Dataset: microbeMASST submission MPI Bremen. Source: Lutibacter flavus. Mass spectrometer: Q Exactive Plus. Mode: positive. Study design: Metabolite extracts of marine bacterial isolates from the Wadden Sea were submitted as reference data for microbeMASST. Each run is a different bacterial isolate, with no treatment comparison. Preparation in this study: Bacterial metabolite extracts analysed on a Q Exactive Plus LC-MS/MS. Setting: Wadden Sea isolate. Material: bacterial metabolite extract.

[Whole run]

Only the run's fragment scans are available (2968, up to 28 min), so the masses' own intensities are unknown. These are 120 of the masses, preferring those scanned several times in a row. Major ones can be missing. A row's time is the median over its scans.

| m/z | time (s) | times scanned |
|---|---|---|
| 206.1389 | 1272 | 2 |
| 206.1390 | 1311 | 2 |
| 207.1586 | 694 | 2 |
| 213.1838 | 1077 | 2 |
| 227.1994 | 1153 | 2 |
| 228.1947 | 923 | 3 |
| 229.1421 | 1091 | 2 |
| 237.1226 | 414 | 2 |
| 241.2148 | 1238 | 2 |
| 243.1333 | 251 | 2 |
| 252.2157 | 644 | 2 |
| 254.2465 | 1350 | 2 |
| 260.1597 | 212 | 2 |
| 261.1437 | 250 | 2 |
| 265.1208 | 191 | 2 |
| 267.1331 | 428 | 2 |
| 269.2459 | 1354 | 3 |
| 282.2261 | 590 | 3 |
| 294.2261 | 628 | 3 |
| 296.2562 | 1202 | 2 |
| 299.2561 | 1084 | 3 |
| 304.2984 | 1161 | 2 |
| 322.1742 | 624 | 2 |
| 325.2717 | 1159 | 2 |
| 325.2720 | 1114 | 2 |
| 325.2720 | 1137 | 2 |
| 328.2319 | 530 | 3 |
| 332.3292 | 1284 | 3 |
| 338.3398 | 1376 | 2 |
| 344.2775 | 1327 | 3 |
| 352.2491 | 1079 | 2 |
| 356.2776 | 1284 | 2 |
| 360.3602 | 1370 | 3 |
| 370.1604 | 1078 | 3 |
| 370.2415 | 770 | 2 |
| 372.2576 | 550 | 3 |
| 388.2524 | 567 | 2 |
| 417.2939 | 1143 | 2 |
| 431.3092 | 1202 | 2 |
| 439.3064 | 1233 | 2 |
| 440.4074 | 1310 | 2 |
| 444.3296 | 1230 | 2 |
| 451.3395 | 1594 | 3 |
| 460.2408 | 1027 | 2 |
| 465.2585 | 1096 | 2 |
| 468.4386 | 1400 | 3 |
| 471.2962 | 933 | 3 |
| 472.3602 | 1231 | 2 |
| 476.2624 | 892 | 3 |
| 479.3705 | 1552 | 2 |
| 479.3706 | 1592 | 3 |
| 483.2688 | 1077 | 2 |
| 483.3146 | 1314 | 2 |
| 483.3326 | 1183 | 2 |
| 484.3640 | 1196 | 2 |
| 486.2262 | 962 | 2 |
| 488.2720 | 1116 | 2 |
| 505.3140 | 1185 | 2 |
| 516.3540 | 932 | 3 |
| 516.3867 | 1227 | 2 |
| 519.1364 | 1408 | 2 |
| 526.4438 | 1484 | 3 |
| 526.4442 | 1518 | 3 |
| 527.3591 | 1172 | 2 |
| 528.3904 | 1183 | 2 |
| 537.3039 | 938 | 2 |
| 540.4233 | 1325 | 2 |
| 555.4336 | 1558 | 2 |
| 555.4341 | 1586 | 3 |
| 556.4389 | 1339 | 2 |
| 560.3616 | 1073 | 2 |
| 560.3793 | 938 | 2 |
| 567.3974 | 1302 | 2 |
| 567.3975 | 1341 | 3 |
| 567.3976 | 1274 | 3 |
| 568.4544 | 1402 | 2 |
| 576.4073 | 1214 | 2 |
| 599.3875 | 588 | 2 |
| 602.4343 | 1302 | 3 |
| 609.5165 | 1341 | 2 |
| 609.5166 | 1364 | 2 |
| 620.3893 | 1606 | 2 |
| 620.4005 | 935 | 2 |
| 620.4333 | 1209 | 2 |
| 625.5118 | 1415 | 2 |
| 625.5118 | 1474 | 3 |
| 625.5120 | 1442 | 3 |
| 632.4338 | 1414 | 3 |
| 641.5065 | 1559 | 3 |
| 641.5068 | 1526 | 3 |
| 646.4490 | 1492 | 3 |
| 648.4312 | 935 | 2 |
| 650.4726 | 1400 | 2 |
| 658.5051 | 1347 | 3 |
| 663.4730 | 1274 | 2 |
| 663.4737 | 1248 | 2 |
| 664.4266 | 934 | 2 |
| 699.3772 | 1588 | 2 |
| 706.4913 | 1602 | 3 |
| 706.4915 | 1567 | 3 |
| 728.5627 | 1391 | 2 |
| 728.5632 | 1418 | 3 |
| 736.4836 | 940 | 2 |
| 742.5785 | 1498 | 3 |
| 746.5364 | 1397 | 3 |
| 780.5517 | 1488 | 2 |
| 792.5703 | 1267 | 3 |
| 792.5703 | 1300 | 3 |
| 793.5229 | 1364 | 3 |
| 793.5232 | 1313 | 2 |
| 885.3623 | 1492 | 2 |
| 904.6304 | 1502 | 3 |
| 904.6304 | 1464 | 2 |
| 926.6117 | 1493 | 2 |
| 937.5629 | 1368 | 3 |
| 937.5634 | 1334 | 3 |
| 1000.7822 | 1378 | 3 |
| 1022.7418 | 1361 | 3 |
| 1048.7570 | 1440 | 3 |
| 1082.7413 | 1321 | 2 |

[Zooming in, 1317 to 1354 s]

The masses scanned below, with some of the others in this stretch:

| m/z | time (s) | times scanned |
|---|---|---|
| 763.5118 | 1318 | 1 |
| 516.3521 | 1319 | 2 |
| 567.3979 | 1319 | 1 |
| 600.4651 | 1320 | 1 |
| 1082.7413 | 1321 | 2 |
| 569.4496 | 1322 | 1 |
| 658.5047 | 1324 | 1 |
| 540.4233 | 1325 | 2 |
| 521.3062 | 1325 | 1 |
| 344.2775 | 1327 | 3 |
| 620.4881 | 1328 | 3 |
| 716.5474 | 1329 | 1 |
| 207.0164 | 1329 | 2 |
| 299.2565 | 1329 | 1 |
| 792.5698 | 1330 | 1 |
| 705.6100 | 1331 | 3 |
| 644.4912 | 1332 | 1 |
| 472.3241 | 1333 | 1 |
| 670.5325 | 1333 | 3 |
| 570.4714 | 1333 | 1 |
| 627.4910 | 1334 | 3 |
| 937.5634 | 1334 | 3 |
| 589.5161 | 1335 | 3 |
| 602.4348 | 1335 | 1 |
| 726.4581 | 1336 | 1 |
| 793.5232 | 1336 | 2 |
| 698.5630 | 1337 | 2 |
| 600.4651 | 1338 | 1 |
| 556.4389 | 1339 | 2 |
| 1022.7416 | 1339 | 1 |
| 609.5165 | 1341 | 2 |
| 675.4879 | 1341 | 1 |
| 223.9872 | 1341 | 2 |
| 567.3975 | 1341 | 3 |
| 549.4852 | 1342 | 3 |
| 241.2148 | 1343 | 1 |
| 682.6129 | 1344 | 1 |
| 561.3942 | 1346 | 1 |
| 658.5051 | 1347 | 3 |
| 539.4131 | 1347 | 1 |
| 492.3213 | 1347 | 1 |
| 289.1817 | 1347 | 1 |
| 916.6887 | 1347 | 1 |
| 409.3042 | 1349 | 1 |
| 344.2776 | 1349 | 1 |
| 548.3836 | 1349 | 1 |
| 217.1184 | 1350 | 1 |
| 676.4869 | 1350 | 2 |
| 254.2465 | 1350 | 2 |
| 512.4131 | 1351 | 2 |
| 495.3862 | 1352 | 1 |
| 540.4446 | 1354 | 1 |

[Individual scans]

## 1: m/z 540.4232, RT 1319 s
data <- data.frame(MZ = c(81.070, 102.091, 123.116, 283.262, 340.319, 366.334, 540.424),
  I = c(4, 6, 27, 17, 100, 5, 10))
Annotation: Ion formula C31H58NO6+; adduct and structure open. Confidence 0.99.
Peak formulas, by exact mass:
540.424 = C31H58NO6+ precursor
340.319 = C21H42NO2+
283.262 = C18H35O2+
123.116 = C9H15+
102.091 = C5H12NO+
81.070 = C6H9+

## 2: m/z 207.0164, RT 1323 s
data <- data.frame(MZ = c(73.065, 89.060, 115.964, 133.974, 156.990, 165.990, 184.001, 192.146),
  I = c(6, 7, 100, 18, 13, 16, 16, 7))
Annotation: Reads as inorganic or metal-containing ion. A better scan would help confirm this. Confidence 0.78.

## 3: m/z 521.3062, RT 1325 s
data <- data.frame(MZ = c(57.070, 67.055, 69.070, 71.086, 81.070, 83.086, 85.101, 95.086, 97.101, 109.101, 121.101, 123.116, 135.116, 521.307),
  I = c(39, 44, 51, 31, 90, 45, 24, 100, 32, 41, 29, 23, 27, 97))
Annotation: Likely formula C27H46O8 ([M+Na]+, ion C27H46NaO8+). Another ion of the same compound would help confirm this. Confidence 0.78.
Peak formulas, by exact mass:
521.307 = C27H46NaO8+ precursor
135.116 = C10H15+
123.116 = C9H15+
121.101 = C9H13+
109.101 = C8H13+
97.101 = C7H13+
95.086 = C7H11+
85.101 = C6H13+
83.086 = C6H11+
81.070 = C6H9+
71.086 = C5H11+
69.070 = C5H9+
67.055 = C5H7+
57.070 = C4H9+

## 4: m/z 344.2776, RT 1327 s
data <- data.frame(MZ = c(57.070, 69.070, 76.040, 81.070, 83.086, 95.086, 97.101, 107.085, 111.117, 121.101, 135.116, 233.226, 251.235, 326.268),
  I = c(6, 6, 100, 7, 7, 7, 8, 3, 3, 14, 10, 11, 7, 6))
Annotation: Ion formula C19H38NO4+; adduct and structure open. Confidence 1.00. Class: Carboxylic acids and derivatives.
Peak formulas, by exact mass:
326.268 = C19H36NO3+
233.226 = C17H29+
135.116 = C10H15+
121.101 = C9H13+
97.101 = C7H13+
95.086 = C7H11+
83.086 = C6H11+
81.070 = C6H9+
76.040 = C2H6NO2+
69.070 = C5H9+
57.070 = C4H9+

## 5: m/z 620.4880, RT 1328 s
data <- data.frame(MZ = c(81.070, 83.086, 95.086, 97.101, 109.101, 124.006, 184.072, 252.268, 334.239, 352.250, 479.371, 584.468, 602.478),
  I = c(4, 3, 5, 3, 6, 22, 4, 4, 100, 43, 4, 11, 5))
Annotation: Tentatively Sulfobacin A, CC(C)CCCCCCCCCCCC(O)CC(=O)NC(CS(=O)(=O)O)C(O)CCCCCCCCCCCC(C)C or a related isomer (C34H69NO6S, [M+H]+). Confidence 0.55. Class: Fatty Acyls.
Peak formulas, by exact mass:
584.468 = C34H66NO4S+
352.250 = C17H38NO4S+
334.239 = C17H36NO3S+
124.006 = C2H6NO3S+
109.101 = C8H13+
95.086 = C7H11+

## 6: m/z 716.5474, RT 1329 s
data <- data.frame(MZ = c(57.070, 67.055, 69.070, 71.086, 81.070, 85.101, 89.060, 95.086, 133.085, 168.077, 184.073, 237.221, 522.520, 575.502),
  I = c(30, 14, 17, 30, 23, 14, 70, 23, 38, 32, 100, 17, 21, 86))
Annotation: Fragments with one fitting formula: 133.085 C6H13O3+, 95.086 C7H11+, 89.060 C4H9O2+, 85.101 C6H13+, 81.070 C6H9+, 71.086 C5H11+, 69.070 C5H9+, 67.055 C5H7+, 57.070 C4H9+. Possible markers: 133.085 (polyethylene glycol unit), 89.060 (polyethylene glycol unit).

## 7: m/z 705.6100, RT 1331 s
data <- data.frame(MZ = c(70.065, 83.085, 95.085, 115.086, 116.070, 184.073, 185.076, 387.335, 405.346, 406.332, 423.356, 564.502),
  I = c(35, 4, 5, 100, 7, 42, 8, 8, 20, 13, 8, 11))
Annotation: Fragments with one fitting formula: 116.070 C5H10NO2+, 115.086 C5H11N2O+, 95.085 C7H11+, 70.065 C4H8N+. Possible markers: 70.065 (proline immonium).

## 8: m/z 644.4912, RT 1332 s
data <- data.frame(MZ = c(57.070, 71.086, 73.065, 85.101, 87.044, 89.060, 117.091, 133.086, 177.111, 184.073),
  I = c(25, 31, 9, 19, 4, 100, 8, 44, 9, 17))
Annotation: Tentatively CCCCCCCCCCCCOCCOCCOCCOCCOCCOCCOCCOCCOCCOCCO or a related isomer (C32H66O11, [M+NH4]+). Confidence 0.53. Class: Organooxygen compounds.
Peak formulas, by exact mass:
177.111 = C8H17O4+
133.086 = C6H13O3+
117.091 = C6H13O2+
89.060 = C4H9O2+
85.101 = C6H13+
73.065 = C4H9O+
71.086 = C5H11+
57.070 = C4H9+

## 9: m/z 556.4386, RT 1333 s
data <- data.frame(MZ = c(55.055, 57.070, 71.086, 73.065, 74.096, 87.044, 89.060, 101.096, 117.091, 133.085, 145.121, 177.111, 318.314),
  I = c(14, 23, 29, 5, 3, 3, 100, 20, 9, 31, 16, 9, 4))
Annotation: [M+NH4]+ of C28H58O9; probably Octaethylene glycol monododecyl ether, CCCCCCCCCCCCOCCOCCOCCOCCOCCOCCOCCOCCO or a near isomer. Confidence 0.72. Class: Organooxygen compounds.
Peak formulas, by exact mass:
177.111 = C8H17O4+
145.121 = C8H17O2+
133.085 = C6H13O3+
117.091 = C6H13O2+
101.096 = C6H13O+
89.060 = C4H9O2+
73.065 = C4H9O+
71.086 = C5H11+
57.070 = C4H9+
55.055 = C4H7+

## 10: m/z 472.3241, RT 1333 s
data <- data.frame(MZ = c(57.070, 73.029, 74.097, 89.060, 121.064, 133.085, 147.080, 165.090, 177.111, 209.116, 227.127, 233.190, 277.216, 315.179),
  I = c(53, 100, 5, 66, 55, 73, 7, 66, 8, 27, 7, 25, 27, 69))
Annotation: Likely formula C25H42O7 ([M+NH4]+, ion C25H46NO7+). Confidence 0.80. Class: Benzene and substituted derivatives.
Peak formulas, by exact mass:
315.179 = C16H27O6+
277.216 = C18H29O2+
233.190 = C16H25O+
227.127 = C12H19O4+
209.116 = C12H17O3+
165.090 = C10H13O2+
147.080 = C10H11O+
121.064 = C8H9O+
73.029 = C3H5O2+
57.070 = C4H9+
Chance of each structure for C25H42O7 [M+NH4]+:
17% CC(C)(C)CC(C)(C)c1ccc(OCCOCCOCCOCCOCCOC=O)cc1 (in silico)
83% something else

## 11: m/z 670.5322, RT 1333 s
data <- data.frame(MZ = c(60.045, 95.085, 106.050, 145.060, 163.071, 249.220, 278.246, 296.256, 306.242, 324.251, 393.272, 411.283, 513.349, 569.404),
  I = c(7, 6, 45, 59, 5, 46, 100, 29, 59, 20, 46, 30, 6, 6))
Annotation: Ion formula C37H72N3O7+; adduct and structure open. Confidence 0.99. Class: Carboxylic acids and derivatives.
Peak formulas, by exact mass:
306.242 = C19H32NO2+
249.220 = C17H29O+
163.071 = C5H11N2O4+
145.060 = C5H9N2O3+
106.050 = C3H8NO3+
95.085 = C7H11+
60.045 = C2H6NO+

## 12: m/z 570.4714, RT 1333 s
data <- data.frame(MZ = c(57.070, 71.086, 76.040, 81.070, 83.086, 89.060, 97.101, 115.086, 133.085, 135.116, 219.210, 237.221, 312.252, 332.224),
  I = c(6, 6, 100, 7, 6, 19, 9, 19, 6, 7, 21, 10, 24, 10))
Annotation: Tentative composition C33H64NO6+. A better scan would help confirm this. Confidence 0.72.
Peak formulas, by exact mass:
312.252 = C18H34NO3+
237.221 = C16H29O+
219.210 = C16H27+
135.116 = C10H15+
97.101 = C7H13+
83.086 = C6H11+
81.070 = C6H9+
76.040 = C2H6NO2+
71.086 = C5H11+
57.070 = C4H9+

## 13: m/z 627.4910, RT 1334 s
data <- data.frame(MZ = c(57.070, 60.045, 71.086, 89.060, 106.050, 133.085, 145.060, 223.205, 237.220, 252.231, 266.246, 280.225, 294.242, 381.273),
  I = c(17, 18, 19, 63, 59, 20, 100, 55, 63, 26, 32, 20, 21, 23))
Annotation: Likely formula C35H66N2O7 ([M+H]+, ion C35H67N2O7+). Confidence 0.98. Class: Carboxylic acids and derivatives.
Peak formulas, by exact mass:
381.273 = C21H37N2O4+
294.242 = C18H32NO2+
252.231 = C16H30NO+
237.220 = C16H29O+
223.205 = C15H27O+
145.060 = C5H9N2O3+
106.050 = C3H8NO3+
71.086 = C5H11+
60.045 = C2H6NO+
57.070 = C4H9+
Chance of each structure for C35H66N2O7 [M+H]+:
9% CCCCCCCCCCCCCCC(=O)OC(CCCCCCC)CCCCCCC(=O)NCC(=O)NC(CO)C(=O)O
5% NAGlySer 14:0/16:0, CCCCCCCCCCCCCC(=O)OC(CCCCCCCC)CCCCCCC(=O)NCC(=O)NC(CO)C(=O)O
3% CC(C)CCCCCCCCCCC(=O)OC(CCCCCCCCCCC(C)C)CC(=O)NCC(=O)NC(CO)C(=O)O (in silico)
83% something else

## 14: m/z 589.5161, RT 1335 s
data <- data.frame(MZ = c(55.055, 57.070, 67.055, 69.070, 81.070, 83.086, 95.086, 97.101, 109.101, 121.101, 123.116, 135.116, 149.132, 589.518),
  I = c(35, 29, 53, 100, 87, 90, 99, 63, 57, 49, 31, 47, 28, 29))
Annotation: Likely formula C38H70O5 ([M+H-H2O]+, ion C38H69O4+). Confidence 0.88. Class: Glycerolipids.
Peak formulas, by exact mass:
589.518 = C38H69O4+ precursor
149.132 = C11H17+
135.116 = C10H15+
123.116 = C9H15+
121.101 = C9H13+
109.101 = C8H13+
97.101 = C7H13+
95.086 = C7H11+
83.086 = C6H11+
81.070 = C6H9+
69.070 = C5H9+
67.055 = C5H7+
57.070 = C4H9+
55.055 = C4H7+

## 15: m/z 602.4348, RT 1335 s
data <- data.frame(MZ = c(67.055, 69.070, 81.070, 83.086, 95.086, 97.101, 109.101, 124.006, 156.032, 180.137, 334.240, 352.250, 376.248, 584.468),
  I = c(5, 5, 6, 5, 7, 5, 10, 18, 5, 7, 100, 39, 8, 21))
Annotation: Tentative composition C31H60N3O8+. Another ion of the same compound would help confirm this. Much of the strong signal is not assigned to this ion.

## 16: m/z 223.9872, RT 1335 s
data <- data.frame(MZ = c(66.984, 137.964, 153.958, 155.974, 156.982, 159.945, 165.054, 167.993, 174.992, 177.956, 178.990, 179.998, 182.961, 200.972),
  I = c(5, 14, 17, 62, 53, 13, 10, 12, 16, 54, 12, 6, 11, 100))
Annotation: Reads as inorganic or metal-containing ion. Confidence 0.80.

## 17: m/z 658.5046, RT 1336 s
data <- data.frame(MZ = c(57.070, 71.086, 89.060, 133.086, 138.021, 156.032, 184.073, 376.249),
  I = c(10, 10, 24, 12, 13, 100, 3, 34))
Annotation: Tentative composition C36H69N2O8+. Confidence 0.73. Class: Carboxylic acids and derivatives. The selected precursor is its M+1 isotope peak.

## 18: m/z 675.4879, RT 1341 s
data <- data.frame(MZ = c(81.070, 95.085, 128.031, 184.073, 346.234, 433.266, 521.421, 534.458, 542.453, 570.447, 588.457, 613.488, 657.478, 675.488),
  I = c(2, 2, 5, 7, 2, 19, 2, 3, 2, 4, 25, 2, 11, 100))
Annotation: Tentatively CC(C)CCCCCCCC=CCCC(=O)OC(CCCCCCCCCCCC(C)C)CC(=O)NCC(=O)NC(CO)C(=O)O or a related isomer (C37H68N2O7, [M+Na]+). Confidence 0.52.
Peak formulas, by exact mass:
675.488 = C37H68N2NaO7+ precursor
657.478 = C37H66N2NaO6+
588.457 = C34H63NNaO5+
570.447 = C34H61NNaO4+
542.453 = C33H61NNaO3+
521.421 = C32H57O5+
433.266 = C22H38N2NaO5+
346.234 = C19H33NNaO3+
128.031 = C3H7NNaO3+
95.085 = C7H11+
81.070 = C6H9+
Chance of each structure for C37H68N2O7 [M+Na]+:
23% CC(C)CCCCCCCC=CCCC(=O)OC(CCCCCCCCCCCC(C)C)CC(=O)NCC(=O)NC(CO)C(=O)O
9% CCCCCCC=CCCCCCCCC(=O)OC(CCCCCCCC)CCCCCCC(=O)NCC(=O)NC(CO)C(=O)O
7% CCCCCCCC=CC(CCCCCCC(=O)NCC(=O)NC(CO)C(=O)O)OC(=O)CCCCCCCCCCCCCC
4% CCCCCC=CCCCCCCCC(=O)OC(CCCCCCCC)CCCCCCCC(=O)NCC(=O)NC(CO)C(=O)O
57% something else

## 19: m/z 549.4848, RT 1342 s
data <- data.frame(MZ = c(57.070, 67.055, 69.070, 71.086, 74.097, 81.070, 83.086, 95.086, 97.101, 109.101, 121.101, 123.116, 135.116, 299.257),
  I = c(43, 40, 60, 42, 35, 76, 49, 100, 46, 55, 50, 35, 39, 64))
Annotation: Likely formula C35H66O5 ([M+H-H2O]+, ion C35H65O4+). Confidence 0.93.
Peak formulas, by exact mass:
299.257 = C18H35O3+
135.116 = C10H15+
123.116 = C9H15+
121.101 = C9H13+
109.101 = C8H13+
97.101 = C7H13+
95.086 = C7H11+
83.086 = C6H11+
81.070 = C6H9+
71.086 = C5H11+
69.070 = C5H9+
67.055 = C5H7+
57.070 = C4H9+

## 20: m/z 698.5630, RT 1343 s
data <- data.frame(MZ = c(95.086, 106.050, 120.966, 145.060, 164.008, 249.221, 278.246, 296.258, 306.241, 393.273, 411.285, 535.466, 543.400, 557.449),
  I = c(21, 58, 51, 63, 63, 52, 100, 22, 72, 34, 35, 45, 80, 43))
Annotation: Tentatively CCCCCCCCC=CCCCC(CCCCCCCC(=O)NCC(=O)NC(CO)C(=O)O)OC(=O)CCCCCCCCCCC or a related isomer (C39H72N2O7, [M+NH4]+). Confidence 0.51. Class: Carboxylic acids and derivatives. A better scan would help confirm this.
Peak formulas, by exact mass:
543.400 = C29H55N2O7+
535.466 = C29H63N2O6+
411.285 = C22H39N2O5+
306.241 = C19H32NO2+
296.258 = C18H34NO2+
278.246 = C18H32NO+
249.221 = C17H29O+
145.060 = C5H9N2O3+
106.050 = C3H8NO3+
95.086 = C7H11+

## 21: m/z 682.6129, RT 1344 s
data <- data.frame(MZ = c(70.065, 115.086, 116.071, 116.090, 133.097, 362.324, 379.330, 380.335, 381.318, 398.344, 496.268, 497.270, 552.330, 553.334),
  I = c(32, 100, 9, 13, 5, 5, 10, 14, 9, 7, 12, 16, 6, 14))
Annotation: Fragments with one fitting formula: 133.097 C5H13N2O2+, 116.071 C5H10NO2+, 115.086 C5H11N2O+, 70.065 C4H8N+. Possible markers: 70.065 (proline immonium).

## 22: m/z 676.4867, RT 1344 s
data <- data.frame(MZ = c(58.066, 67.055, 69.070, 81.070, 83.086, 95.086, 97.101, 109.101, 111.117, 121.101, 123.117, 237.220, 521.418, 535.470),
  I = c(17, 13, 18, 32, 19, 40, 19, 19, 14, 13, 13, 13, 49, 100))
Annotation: Ion formula C36H71NO8P+; adduct and structure open. Confidence 1.00. Class: Glycerophospholipids.
Peak formulas, by exact mass:
535.470 = C34H63O4+
521.418 = C32H57O5+
237.220 = C16H29O+
123.117 = C9H15+
121.101 = C9H13+
111.117 = C8H15+
109.101 = C8H13+
97.101 = C7H13+
95.086 = C7H11+
83.086 = C6H11+
81.070 = C6H9+
69.070 = C5H9+
67.055 = C5H7+
58.066 = C3H8N+

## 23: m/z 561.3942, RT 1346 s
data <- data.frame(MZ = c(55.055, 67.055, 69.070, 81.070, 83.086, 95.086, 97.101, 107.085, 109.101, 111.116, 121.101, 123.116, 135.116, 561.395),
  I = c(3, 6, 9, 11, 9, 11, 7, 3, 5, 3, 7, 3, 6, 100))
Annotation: Tentatively Octaethylene glycol monododecyl ether, CCCCCCCCCCCCOCCOCCOCCOCCOCCOCCOCCOCCO or a related isomer (C28H58O9, [M+Na]+). Another ion of the same compound would help confirm this. Confidence 0.70.
Peak formulas, by exact mass:
561.395 = C28H58NaO9+ precursor
135.116 = C10H15+
123.116 = C9H15+
121.101 = C9H13+
111.116 = C8H15+
109.101 = C8H13+
107.085 = C8H11+
97.101 = C7H13+
95.086 = C7H11+
83.086 = C6H11+
81.070 = C6H9+
69.070 = C5H9+
67.055 = C5H7+
55.055 = C4H7+

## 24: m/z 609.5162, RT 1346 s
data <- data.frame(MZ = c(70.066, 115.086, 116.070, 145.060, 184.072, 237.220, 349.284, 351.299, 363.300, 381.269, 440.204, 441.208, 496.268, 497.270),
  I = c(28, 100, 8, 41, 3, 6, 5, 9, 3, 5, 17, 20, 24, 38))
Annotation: Likely formula C36H68N2O5 ([M+H]+, ion C36H69N2O5+). Confidence 0.95. Class: Carboxylic acids and derivatives.
Peak formulas, by exact mass:
351.299 = C21H39N2O2+
349.284 = C21H37N2O2+
237.220 = C16H29O+
145.060 = C5H9N2O3+
116.070 = C5H10NO2+
115.086 = C5H11N2O+
70.066 = C4H8N+
Chance of each structure for C36H68N2O5 [M+H]+:
4% CCCCCC=CCCCCCCCC(=O)OC(CCCCCCCC)CCCCCCC(=O)NC(CCCN)C(=O)O
4% CCCCCCC=CCCCCCCCC(=O)OC(CCCCCCC)CCCCCCC(=O)NC(CCCN)C(=O)O
3% CC(C)CCCCCCCC=CCCC(=O)OC(CCCCCCCCCCC(C)C)CC(=O)NC(CCCN)C(=O)O (in silico)
89% something else

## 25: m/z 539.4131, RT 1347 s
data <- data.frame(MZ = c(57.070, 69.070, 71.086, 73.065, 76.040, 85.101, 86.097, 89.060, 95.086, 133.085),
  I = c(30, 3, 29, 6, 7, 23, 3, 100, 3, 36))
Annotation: Comes out with scan 23, and the two masses fit one molecule, C28H58O9, as [M+Na]+ there and [M+H]+ here. [M+H]+ of C28H58O9; probably Octaethylene glycol monododecyl ether, CCCCCCCCCCCCOCCOCCOCCOCCOCCOCCOCCOCCO or a near isomer. Confidence 0.71. Class: Organooxygen compounds.
Peak formulas, by exact mass:
133.085 = C6H13O3+
89.060 = C4H9O2+
85.101 = C6H13+
73.065 = C4H9O+
71.086 = C5H11+
57.070 = C4H9+

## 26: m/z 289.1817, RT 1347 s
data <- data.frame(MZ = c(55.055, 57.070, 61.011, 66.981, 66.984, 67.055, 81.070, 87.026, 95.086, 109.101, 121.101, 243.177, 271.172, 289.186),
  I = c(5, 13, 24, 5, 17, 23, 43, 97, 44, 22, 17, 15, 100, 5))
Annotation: Tentative composition C15H29O3S+. Confidence 0.81.
Peak formulas, by exact mass:
289.186 = C15H29O3S+ precursor
271.172 = C15H27O2S+
243.177 = C14H27OS+
121.101 = C9H13+
109.101 = C8H13+
95.086 = C7H11+
87.026 = C4H7S+
81.070 = C6H9+
67.055 = C5H7+
66.984 = H3O2S+
61.011 = C2H5S+
57.070 = C4H9+
55.055 = C4H7+

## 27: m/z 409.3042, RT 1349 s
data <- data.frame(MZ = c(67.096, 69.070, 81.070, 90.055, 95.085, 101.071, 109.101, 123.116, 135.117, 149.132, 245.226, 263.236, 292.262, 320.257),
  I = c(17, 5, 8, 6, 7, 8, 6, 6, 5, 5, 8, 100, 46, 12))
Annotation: Tentative formulas, best first: C23H41N2O4+ 0.64. Top candidate: [M+H]+ of C23H40N2O4. Under C23H41N2O4+: fragments: 320.257 C20H34NO2+, 292.262 C19H34NO+, 263.236 C18H31O+, 245.226 C18H29+, 149.132 C11H17+, 135.117 C10H15+, 123.116 C9H15+, 109.101 C8H13+, 101.071 C4H9N2O+, 95.085 C7H11+, 90.055 C3H8NO2+, 81.070 C6H9+, 69.070 C5H9+.

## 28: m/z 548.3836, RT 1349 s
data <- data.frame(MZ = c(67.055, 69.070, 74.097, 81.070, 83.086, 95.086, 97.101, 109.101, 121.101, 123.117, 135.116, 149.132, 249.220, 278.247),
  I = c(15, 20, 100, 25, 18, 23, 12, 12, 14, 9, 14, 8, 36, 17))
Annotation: Tentative formulas, best first: C32H55NO4P+ 0.26. Fragments with one fitting formula: 149.132 C11H17+, 135.116 C10H15+, 123.117 C9H15+, 121.101 C9H13+, 109.101 C8H13+, 97.101 C7H13+, 95.086 C7H11+, 83.086 C6H11+, 81.070 C6H9+, 74.097 C4H12N+, 69.070 C5H9+, 67.055 C5H7+.

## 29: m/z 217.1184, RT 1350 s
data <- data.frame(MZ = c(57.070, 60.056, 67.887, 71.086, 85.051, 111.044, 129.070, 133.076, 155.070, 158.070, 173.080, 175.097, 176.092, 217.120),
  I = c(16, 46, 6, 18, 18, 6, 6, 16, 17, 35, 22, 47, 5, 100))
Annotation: Tentative composition C10H13N6+. This spectrum alone may not be enough to confirm it. Confidence 0.84.
Peak formulas, by exact mass:
217.120 = C10H13N6+ precursor
176.092 = C8H10N5+
175.097 = C9H11N4+
158.070 = C9H8N3+
133.076 = C8H9N2+
57.070 = C4H9+
Chance of each structure for C10H12N6 [M+H]+:
7% 2-N-(4-methylphenyl)-1,3,5-triazine-2,4,6-triamine, Cc1ccc(Nc2nc(N)nc(N)n2)cc1
3% 2-N-(3-methylphenyl)-1,3,5-triazine-2,4,6-triamine, Cc1cccc(Nc2nc(N)nc(N)n2)c1
90% something else

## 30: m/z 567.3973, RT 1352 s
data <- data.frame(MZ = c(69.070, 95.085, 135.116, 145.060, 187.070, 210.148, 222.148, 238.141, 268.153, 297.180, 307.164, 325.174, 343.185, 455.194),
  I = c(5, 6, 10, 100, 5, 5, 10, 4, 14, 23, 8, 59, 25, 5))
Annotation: Tentative composition C31H55N2O7+. Confidence 0.81.
Peak formulas, by exact mass:
343.185 = C16H27N2O6+
325.174 = C16H25N2O5+
307.164 = C16H23N2O4+
297.180 = C15H25N2O4+
268.153 = C14H22NO4+
222.148 = C13H20NO2+
210.148 = C12H20NO2+
187.070 = C7H11N2O4+
145.060 = C5H9N2O3+
135.116 = C10H15+
95.085 = C7H11+
69.070 = C5H9+

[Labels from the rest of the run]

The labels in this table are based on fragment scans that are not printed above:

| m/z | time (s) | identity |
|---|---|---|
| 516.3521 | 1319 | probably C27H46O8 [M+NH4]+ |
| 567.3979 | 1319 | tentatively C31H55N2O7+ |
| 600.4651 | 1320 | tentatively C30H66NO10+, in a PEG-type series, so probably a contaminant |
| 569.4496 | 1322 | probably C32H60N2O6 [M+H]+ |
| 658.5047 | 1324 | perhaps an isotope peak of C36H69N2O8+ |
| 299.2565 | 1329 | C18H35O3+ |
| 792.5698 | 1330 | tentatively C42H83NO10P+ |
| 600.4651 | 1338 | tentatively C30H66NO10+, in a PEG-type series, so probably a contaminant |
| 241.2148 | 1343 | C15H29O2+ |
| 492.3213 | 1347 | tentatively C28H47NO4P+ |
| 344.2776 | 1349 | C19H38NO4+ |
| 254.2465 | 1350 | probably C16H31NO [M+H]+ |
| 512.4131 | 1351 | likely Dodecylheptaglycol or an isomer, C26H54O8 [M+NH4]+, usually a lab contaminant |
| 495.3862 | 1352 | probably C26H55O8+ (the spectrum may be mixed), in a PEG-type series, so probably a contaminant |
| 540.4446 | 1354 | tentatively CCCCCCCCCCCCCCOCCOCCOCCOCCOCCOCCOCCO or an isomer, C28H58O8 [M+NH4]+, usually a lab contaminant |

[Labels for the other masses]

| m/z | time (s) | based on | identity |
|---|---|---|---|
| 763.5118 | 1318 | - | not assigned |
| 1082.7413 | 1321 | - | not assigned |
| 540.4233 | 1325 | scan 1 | C31H58NO6+ |
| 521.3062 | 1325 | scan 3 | probably C27H46O8 [M+Na]+ |
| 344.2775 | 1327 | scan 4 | C19H38NO4+ |
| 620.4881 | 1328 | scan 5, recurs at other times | tentatively Sulfobacin A or an isomer, C34H69NO6S [M+H]+ (perhaps background, or a peak's tail) |
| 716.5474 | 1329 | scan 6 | not assigned |
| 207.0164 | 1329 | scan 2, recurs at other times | probably an inorganic or metal-containing ion (perhaps background, or a peak's tail) |
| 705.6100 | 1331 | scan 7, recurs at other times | not assigned (perhaps background, or a peak's tail) |
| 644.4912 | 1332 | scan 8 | tentatively CCCCCCCCCCCCOCCOCCOCCOCCOCCOCCOCCOCCOCCOCCO or an isomer, C32H66O11 [M+NH4]+, usually a lab contaminant |
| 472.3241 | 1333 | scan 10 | probably C25H42O7 [M+NH4]+ |
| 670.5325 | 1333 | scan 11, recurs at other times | C37H72N3O7+ (perhaps background, or a peak's tail) |
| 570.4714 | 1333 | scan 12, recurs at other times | tentatively C33H64NO6+ (perhaps background, or a peak's tail) |
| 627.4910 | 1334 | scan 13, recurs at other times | probably C35H66N2O7 [M+H]+ (perhaps background, or a peak's tail) |
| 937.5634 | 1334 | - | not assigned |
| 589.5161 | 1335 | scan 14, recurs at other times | probably C38H70O5 [M+H-H2O]+ (perhaps background, or a peak's tail) |
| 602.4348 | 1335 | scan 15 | tentatively C31H60N3O8+ (the spectrum may be mixed) |
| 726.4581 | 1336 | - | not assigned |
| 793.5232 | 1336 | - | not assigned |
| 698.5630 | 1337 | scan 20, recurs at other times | tentatively CCCCCCCCC=CCCCC(CCCCCCCC(=O)NCC(=O)NC(CO)C(=O)O)OC(=O)CCCCCCCCCCC or an isomer, C39H72N2O7 [M+NH4]+ (perhaps background, or a peak's tail) |
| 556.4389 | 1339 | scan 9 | likely Octaethylene glycol monododecyl ether or an isomer, C28H58O9 [M+NH4]+, usually a lab contaminant |
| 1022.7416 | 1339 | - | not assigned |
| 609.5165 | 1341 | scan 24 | probably C36H68N2O5 [M+H]+ |
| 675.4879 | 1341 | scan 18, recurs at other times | tentatively CC(C)CCCCCCCC=CCCC(=O)OC(CCCCCCCCCCCC(C)C)CC(=O)NCC(=O)NC(CO)C(=O)O or an isomer, C37H68N2O7 [M+Na]+ (perhaps background, or a peak's tail) |
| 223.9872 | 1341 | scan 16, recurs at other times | probably an inorganic or metal-containing ion (perhaps background, or a peak's tail) |
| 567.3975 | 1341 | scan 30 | tentatively C31H55N2O7+ |
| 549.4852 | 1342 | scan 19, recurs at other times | probably C35H66O5 [M+H-H2O]+ (perhaps background, or a peak's tail) |
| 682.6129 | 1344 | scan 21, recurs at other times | not assigned (perhaps background, or a peak's tail) |
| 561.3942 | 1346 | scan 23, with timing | probably [M+Na]+ of the molecule that gives 539.4131 (likely Octaethylene glycol monododecyl ether or an isomer), usually a lab contaminant |
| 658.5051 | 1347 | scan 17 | perhaps an isotope peak of C36H69N2O8+ |
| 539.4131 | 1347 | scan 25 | likely Octaethylene glycol monododecyl ether or an isomer, C28H58O9 [M+H]+, usually a lab contaminant |
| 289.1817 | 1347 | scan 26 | tentatively C15H29O3S+ |
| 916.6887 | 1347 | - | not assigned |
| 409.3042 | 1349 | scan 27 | not assigned |
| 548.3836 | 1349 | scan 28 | not assigned |
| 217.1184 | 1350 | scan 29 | tentatively C10H13N6+ |
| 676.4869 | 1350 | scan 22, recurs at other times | C36H71NO8P+ (perhaps background, or a peak's tail) |

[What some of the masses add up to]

- At 1347 s, 2 masses probably come from one molecule, likely Octaethylene glycol monododecyl ether or an isomer (C28H58O9), usually a lab contaminant: 539.4131 [M+H]+ and 561.3942 [M+Na]+.